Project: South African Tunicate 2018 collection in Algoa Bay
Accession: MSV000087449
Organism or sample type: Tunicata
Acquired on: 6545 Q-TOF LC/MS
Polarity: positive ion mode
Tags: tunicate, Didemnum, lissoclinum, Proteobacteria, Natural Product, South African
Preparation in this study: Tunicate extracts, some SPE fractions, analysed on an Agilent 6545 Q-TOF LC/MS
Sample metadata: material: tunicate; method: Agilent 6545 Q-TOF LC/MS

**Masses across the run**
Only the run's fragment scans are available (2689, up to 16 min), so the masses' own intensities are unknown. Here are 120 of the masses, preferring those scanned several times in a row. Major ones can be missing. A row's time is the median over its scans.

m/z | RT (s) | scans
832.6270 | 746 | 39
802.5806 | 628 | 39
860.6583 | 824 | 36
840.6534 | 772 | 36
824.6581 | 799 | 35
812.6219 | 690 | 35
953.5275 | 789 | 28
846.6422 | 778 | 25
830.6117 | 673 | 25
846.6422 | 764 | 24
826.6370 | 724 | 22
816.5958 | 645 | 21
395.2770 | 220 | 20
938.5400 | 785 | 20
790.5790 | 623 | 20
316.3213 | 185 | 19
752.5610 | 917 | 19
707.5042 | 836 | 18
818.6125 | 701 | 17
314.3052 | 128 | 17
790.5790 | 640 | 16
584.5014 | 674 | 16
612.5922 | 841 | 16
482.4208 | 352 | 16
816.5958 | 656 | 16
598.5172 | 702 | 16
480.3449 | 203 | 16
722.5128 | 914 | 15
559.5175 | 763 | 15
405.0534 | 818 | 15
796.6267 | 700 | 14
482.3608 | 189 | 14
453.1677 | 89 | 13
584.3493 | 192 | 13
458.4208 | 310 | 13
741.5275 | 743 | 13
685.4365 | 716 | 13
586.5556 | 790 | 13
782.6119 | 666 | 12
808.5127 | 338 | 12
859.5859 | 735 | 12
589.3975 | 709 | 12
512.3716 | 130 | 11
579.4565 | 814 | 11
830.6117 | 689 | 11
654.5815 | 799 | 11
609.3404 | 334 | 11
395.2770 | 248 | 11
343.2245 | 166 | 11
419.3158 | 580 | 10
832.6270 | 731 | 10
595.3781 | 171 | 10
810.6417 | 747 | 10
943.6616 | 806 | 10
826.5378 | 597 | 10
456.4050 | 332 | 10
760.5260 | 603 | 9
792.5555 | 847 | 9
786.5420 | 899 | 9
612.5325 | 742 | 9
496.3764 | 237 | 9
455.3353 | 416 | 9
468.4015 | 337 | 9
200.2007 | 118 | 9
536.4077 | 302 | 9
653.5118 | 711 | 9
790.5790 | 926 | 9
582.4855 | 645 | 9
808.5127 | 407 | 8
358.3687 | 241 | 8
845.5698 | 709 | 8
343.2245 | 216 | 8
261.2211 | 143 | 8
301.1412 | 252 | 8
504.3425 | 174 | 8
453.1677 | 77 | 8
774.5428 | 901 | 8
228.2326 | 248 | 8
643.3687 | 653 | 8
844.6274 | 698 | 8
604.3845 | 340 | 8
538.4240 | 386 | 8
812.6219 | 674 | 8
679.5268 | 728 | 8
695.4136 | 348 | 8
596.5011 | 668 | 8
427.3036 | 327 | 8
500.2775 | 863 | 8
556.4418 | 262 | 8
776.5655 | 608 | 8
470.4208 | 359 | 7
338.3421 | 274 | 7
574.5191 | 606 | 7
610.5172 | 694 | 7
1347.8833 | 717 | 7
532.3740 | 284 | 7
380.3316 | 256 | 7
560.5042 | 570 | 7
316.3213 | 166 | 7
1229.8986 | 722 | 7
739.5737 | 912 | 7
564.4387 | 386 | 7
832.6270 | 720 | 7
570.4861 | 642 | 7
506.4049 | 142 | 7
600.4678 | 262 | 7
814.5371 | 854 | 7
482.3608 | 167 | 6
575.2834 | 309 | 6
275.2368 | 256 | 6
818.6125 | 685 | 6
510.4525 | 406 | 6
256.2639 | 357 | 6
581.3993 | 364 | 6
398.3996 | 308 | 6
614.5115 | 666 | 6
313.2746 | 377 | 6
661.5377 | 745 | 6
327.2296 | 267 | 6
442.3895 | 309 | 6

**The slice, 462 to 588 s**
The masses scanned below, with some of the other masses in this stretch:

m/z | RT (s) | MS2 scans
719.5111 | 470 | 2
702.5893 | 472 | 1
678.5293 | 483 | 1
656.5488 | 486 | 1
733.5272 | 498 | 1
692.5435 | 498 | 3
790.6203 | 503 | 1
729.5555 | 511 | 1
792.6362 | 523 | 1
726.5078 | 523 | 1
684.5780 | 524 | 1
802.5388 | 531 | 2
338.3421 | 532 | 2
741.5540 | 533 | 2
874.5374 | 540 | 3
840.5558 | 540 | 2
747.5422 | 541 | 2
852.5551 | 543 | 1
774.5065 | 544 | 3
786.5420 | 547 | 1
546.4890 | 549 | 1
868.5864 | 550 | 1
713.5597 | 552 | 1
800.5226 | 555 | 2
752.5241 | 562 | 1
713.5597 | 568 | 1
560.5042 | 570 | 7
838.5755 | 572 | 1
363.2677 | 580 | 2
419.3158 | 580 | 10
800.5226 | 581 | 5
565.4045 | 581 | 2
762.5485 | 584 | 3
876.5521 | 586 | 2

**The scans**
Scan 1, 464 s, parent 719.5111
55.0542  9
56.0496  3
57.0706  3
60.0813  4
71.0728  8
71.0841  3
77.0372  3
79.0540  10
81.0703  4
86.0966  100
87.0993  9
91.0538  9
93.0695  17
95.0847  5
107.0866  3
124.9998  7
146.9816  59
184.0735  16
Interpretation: Likely the lipid SM 34:4;O2 (C39H73N2O6P, [M+Na]+). Confidence 0.81.
Peak formulas, by exact mass: m/z 55.0542 C4H7+; m/z 60.0813 C3H10N+; m/z 79.0540 C6H7+; m/z 81.0703 C6H9+; m/z 86.0966 C5H12N+; m/z 91.0538 C7H7+; m/z 93.0695 C7H9+; m/z 95.0847 C7H11+; m/z 146.9816 C2H5NaO4P+

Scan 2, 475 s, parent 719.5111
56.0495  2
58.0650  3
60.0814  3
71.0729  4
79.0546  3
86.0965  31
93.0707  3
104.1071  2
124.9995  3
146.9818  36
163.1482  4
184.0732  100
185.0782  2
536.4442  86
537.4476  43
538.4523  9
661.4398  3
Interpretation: The ion is C39H73N2NaO6P+. Confidence 0.97. Class: Sphingolipids.
Peak formulas, by exact mass: m/z 86.0965 C5H12N+; m/z 146.9818 C2H5NaO4P+

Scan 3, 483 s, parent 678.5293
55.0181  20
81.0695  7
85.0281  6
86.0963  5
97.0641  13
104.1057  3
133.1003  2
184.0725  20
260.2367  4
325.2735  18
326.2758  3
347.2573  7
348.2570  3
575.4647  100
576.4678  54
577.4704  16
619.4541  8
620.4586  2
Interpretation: Low-mass fragments fit 85.0281 C4H5O2+, 81.0695 C6H9+, 55.0181 C3H3O+.

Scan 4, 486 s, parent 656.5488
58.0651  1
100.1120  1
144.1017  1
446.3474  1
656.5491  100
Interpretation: Best ion formula, uncertain: C38H74NO7+. A better scan would help confirm this. Confidence 0.55.
Peak formulas, by exact mass: m/z 58.0651 C3H8N+; m/z 100.1120 C6H14N+; m/z 144.1017 C7H14NO2+; m/z 446.3474 C24H48NO6+; m/z 656.5491 C38H74NO7+ precursor

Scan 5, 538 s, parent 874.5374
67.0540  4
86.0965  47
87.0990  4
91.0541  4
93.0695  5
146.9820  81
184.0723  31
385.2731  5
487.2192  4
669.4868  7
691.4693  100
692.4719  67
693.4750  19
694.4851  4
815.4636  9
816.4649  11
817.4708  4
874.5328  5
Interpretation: [M+Na]+ of PC 42:11, C50H78NO8P. Confidence 0.93.
Peak formulas, by exact mass: m/z 67.0540 C5H7+; m/z 86.0965 C5H12N+; m/z 93.0695 C7H9+; m/z 146.9820 C2H5NaO4P+; m/z 815.4636 C47H69NaO8P+ loss of C3H9N; m/z 816.4649 C47H70NaO8P+•; m/z 874.5328 C50H78NNaO8P+ precursor

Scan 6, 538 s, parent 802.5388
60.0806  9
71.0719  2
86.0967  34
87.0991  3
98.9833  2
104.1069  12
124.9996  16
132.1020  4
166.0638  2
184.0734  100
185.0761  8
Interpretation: PC 38:8, C46H76NO8P, [M+H]+; phosphatidylcholine by its class-specific fragments.
Peak formulas, by exact mass: m/z 60.0806 C3H10N+; m/z 86.0967 C5H12N+; m/z 104.1069 C5H14NO+; m/z 124.9996 C2H6O4P+

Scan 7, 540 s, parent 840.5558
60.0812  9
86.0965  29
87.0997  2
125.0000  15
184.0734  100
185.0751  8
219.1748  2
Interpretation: Level 4: C49H79NO8P+.
Peak formulas, by exact mass: m/z 60.0812 C3H10N+; m/z 86.0965 C5H12N+; m/z 125.0000 C2H6O4P+

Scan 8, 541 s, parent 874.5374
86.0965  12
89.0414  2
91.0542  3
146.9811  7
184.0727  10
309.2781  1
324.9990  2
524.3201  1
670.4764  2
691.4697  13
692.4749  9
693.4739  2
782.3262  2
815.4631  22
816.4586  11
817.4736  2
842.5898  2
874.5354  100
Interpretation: [M+Na]+ of PC 42:11, C50H78NO8P. Confidence 0.91.
Peak formulas, by exact mass: m/z 86.0965 C5H12N+; m/z 91.0542 C7H7+; m/z 146.9811 C2H5NaO4P+; m/z 309.2781 C20H37O2+; m/z 815.4631 C47H69NaO8P+ loss of C3H9N; m/z 816.4586 C46H68NNaO8P+ loss of C4H10; m/z 817.4736 C47H71NaO8P+ loss of C3H7N; m/z 874.5354 C50H78NNaO8P+ precursor

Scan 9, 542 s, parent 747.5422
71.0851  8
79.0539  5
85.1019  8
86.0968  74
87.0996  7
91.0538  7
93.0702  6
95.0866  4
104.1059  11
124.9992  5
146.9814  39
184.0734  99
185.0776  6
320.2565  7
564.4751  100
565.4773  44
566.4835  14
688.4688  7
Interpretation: The ion is C41H77N2NaO6P+. Confidence 0.99.
Peak formulas, by exact mass: m/z 71.0851 C5H11+; m/z 79.0539 C6H7+; m/z 85.1019 C6H13+; m/z 86.0968 C5H12N+; m/z 91.0538 C7H7+; m/z 93.0702 C7H9+; m/z 146.9814 C2H5NaO4P+; m/z 688.4688 C38H68NNaO6P+ loss of C3H9N

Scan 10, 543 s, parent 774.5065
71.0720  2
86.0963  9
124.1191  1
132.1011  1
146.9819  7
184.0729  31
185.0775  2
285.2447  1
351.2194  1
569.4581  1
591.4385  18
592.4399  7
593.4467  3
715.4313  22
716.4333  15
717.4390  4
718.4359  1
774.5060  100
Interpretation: The ion is C42H74NNaO8P+. Confidence 0.98. Class: Glycerophospholipids.
Peak formulas, by exact mass: m/z 86.0963 C5H12N+; m/z 146.9819 C2H5NaO4P+; m/z 715.4313 C39H65NaO8P+ loss of C3H9N; m/z 774.5060 C42H74NNaO8P+ precursor

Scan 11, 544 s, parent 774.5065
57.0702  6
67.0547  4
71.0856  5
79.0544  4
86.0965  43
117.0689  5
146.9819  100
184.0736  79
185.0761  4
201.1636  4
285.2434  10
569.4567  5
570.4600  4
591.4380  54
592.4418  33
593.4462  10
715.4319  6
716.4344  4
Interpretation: Likely formula C42H74NO8P ([M+Na]+, ion C42H74NNaO8P+). Confidence 0.94.
Peak formulas, by exact mass: m/z 57.0702 C4H9+; m/z 71.0856 C5H11+; m/z 79.0544 C6H7+; m/z 86.0965 C5H12N+; m/z 117.0689 C9H9+; m/z 146.9819 C2H5NaO4P+; m/z 201.1636 C15H21+; m/z 285.2434 C17H33O3+; m/z 570.4600 C31H66NNaO4P+; m/z 715.4319 C39H65NaO8P+ loss of C3H9N

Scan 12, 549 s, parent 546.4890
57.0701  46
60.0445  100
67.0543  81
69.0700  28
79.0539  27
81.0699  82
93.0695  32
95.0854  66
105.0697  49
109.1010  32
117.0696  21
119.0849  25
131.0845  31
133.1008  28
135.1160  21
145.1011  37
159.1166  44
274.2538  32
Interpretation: Tentative formulas, best first: C35H64NO3+ 0.86. If C35H64NO3+: fragments: 274.2538 C19H32N+, 159.1166 C12H15+, 145.1011 C11H13+, 135.1160 C10H15+, 133.1008 C10H13+, 131.0845 C10H11+, 119.0849 C9H11+, 117.0696 C9H9+, 109.1010 C8H13+, 105.0697 C8H9+, 95.0854 C7H11+, 93.0695 C7H9+, 81.0699 C6H9+, 79.0539 C6H7+, 69.0700 C5H9+, 67.0543 C5H7+, 60.0445 C2H6NO+, 57.0701 C4H9+.

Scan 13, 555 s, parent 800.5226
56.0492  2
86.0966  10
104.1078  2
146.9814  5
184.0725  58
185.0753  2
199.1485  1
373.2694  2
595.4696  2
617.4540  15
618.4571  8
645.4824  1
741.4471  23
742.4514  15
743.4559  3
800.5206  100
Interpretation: The ion is C44H76NNaO8P+. Confidence 0.98. Class: Glycerophospholipids.
Peak formulas, by exact mass: m/z 86.0966 C5H12N+; m/z 146.9814 C2H5NaO4P+; m/z 741.4471 C41H67NaO8P+ loss of C3H9N; m/z 742.4514 C41H68NaO8P+•; m/z 800.5206 C44H76NNaO8P+ precursor

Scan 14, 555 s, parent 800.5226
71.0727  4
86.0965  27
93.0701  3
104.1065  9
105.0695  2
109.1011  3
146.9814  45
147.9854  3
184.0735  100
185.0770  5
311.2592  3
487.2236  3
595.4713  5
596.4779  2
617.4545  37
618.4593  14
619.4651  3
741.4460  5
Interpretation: The ion is C44H76NNaO8P+. Confidence 0.98. Class: Glycerophospholipids.
Peak formulas, by exact mass: m/z 86.0965 C5H12N+; m/z 104.1065 C5H14NO+; m/z 146.9814 C2H5NaO4P+; m/z 741.4460 C41H67NaO8P+ loss of C3H9N

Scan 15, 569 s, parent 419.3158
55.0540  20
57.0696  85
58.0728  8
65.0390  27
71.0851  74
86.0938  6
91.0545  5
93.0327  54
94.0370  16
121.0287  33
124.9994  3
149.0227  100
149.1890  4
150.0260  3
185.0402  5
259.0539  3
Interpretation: C26H42O4, seen as [M+H]+. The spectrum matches Diisononyl phthalate, CC(C)CCCCCCOC(=O)c1ccccc1C(=O)OCCCCCCC(C)C (MSI level 2). Regioisomers cannot be ruled out by MS2.
Peak formulas, by exact mass: m/z 57.0696 C4H9+; m/z 65.0390 C5H5+; m/z 71.0851 C5H11+; m/z 93.0327 C6H5O+; m/z 121.0287 C7H5O2+; m/z 149.0227 C8H5O3+

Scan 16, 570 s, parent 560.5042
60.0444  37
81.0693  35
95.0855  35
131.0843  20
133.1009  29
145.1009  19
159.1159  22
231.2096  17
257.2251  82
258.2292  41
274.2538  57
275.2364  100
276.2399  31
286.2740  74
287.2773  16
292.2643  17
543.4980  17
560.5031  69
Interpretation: Best ion formula, uncertain: C36H66NO3+. Confidence 0.88.
Peak formulas, by exact mass: m/z 60.0444 C2H6NO+; m/z 81.0693 C6H9+; m/z 95.0855 C7H11+; m/z 133.1009 C10H13+; m/z 145.1009 C11H13+; m/z 159.1159 C12H15+; m/z 231.2096 C17H27+; m/z 257.2251 C19H29+; m/z 274.2538 C19H32N+; m/z 275.2364 C19H31O+; m/z 286.2740 C17H36NO2+; m/z 292.2643 C19H34NO+; m/z 543.4980 C36H65NO2+•; m/z 560.5031 C36H66NO3+ precursor

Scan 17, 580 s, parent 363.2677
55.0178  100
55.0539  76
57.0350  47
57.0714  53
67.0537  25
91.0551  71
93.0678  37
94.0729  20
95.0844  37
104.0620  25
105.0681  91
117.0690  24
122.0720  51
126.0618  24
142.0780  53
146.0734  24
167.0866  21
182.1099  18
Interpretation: Low-mass fragments fit 117.0690 C9H9+, 67.0537 C5H7+, 55.0539 C4H7+, 55.0178 C3H3O+.

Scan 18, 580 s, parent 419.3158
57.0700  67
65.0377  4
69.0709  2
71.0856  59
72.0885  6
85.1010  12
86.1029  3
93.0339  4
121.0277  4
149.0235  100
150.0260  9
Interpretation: [M+H]+ of Diisononyl phthalate (C26H42O4); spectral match. CC(C)CCCCCCOC(=O)c1ccccc1C(=O)OCCCCCCC(C)C Alternative with the same formula: Maxacalcitol (C=C1C(=CC=C2CCCC3(C)C2CCC3C(C)OCCC(C)(C)O)CC(O)CC1O).
Peak formulas, by exact mass: m/z 57.0700 C4H9+; m/z 71.0856 C5H11+; m/z 85.1010 C6H13+; m/z 93.0339 C6H5O+; m/z 121.0277 C7H5O2+; m/z 149.0235 C8H5O3+

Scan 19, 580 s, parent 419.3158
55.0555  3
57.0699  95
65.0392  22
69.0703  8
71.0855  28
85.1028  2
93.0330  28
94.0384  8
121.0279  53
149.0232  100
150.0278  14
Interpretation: Neutral formula C26H42O4 ([M+H]+); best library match Diisononyl phthalate, SMILES CC(C)CCCCCCOC(=O)c1ccccc1C(=O)OCCCCCCC(C)C. Isomers are not excluded. Class: Benzenoids > Benzene and substituted derivatives.
Peak formulas, by exact mass: m/z 57.0699 C4H9+; m/z 65.0392 C5H5+; m/z 71.0855 C5H11+; m/z 93.0330 C6H5O+; m/z 121.0279 C7H5O2+; m/z 149.0232 C8H5O3+

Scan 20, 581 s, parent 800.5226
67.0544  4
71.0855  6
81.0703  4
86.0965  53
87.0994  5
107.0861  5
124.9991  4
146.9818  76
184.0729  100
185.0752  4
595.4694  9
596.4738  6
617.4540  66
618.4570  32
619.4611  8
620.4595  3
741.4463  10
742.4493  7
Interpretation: The ion is C44H76NNaO8P+. Confidence 0.98. Class: Glycerophospholipids.
Peak formulas, by exact mass: m/z 71.0855 C5H11+; m/z 86.0965 C5H12N+; m/z 107.0861 C8H11+; m/z 146.9818 C2H5NaO4P+; m/z 741.4463 C41H67NaO8P+ loss of C3H9N

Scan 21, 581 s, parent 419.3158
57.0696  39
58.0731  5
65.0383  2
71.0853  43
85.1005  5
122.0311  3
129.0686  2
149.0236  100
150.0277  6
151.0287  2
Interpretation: [M+H]+, C26H42O4, CC(C)CCCCCCOC(=O)c1ccccc1C(=O)OCCCCCCC(C)C, Diisononyl phthalate [level 2] Isomers are not excluded. (Benzene and substituted derivatives).
Peak formulas, by exact mass: m/z 57.0696 C4H9+; m/z 65.0383 C5H5+; m/z 71.0853 C5H11+; m/z 149.0236 C8H5O3+

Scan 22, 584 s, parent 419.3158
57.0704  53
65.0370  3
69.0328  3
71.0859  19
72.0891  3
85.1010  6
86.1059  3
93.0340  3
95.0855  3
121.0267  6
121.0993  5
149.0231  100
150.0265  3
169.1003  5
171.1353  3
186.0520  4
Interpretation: Level 2: Diisononyl phthalate | C26H42O4 | [M+H]+ | CC(C)CCCCCCOC(=O)c1ccccc1C(=O)OCCCCCCC(C)C No standard was run, so an isomer is possible.
Peak formulas, by exact mass: m/z 57.0704 C4H9+; m/z 71.0859 C5H11+; m/z 85.1010 C6H13+; m/z 93.0340 C6H5O+; m/z 149.0231 C8H5O3+

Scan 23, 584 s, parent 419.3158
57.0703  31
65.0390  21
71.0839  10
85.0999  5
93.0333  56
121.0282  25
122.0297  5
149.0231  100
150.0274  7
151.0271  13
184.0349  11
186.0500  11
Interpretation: Putatively Diisononyl phthalate (C26H42O4, [M+H]+): CC(C)CCCCCCOC(=O)c1ccccc1C(=O)OCCCCCCC(C)C No standard was run, so an isomer is possible.
Peak formulas, by exact mass: m/z 57.0703 C4H9+; m/z 65.0390 C5H5+; m/z 93.0333 C6H5O+; m/z 121.0282 C7H5O2+; m/z 149.0231 C8H5O3+

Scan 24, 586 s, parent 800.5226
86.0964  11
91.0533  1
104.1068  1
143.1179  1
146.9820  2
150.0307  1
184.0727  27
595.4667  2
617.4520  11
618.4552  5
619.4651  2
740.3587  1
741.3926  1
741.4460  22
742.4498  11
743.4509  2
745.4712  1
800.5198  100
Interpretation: The ion is C44H76NNaO8P+. Confidence 0.98. Class: Glycerophospholipids.
Peak formulas, by exact mass: m/z 86.0964 C5H12N+; m/z 91.0533 C7H7+; m/z 146.9820 C2H5NaO4P+; m/z 741.4460 C41H67NaO8P+ loss of C3H9N; m/z 800.5198 C44H76NNaO8P+ precursor

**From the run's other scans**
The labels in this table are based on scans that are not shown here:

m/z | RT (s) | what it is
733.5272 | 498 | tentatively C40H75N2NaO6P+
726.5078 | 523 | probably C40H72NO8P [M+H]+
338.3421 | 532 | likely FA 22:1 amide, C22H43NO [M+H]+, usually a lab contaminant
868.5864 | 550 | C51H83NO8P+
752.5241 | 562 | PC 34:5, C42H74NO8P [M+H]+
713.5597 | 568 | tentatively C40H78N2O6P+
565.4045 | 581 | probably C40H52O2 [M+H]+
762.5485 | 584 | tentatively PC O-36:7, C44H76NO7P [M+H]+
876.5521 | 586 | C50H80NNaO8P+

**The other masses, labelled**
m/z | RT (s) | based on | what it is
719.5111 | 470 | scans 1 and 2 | likely SM 34:4;O2, C39H73N2O6P [M+Na]+
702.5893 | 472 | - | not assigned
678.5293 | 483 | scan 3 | not assigned
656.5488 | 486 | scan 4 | tentatively C38H74NO7+
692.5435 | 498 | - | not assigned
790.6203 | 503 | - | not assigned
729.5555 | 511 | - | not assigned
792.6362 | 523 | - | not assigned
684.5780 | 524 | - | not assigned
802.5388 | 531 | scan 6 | PC 38:8, C46H76NO8P [M+H]+
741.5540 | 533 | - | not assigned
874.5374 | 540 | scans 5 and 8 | PC 42:11, C50H78NO8P [M+Na]+
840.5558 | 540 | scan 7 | C49H79NO8P+
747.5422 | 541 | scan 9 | C41H77N2NaO6P+
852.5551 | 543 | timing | probably [M+H]+ of the molecule that gives 874.5374 (PC 42:11)
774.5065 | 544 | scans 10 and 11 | probably C42H74NO8P [M+Na]+
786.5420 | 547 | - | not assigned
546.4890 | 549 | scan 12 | not assigned
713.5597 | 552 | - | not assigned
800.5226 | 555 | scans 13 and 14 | C44H76NNaO8P+
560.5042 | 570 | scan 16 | tentatively C36H66NO3+
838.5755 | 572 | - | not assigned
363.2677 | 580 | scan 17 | not assigned
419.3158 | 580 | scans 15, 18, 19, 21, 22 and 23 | putatively Diisononyl phthalate or an isomer, C26H42O4 [M+H]+, usually a lab contaminant
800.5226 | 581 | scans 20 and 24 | C44H76NNaO8P+

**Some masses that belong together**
- At 540 s, 2 masses probably come from one molecule, PC 42:11 (C50H78NO8P): 874.5374 [M+Na]+ and 852.5551 [M+H]+.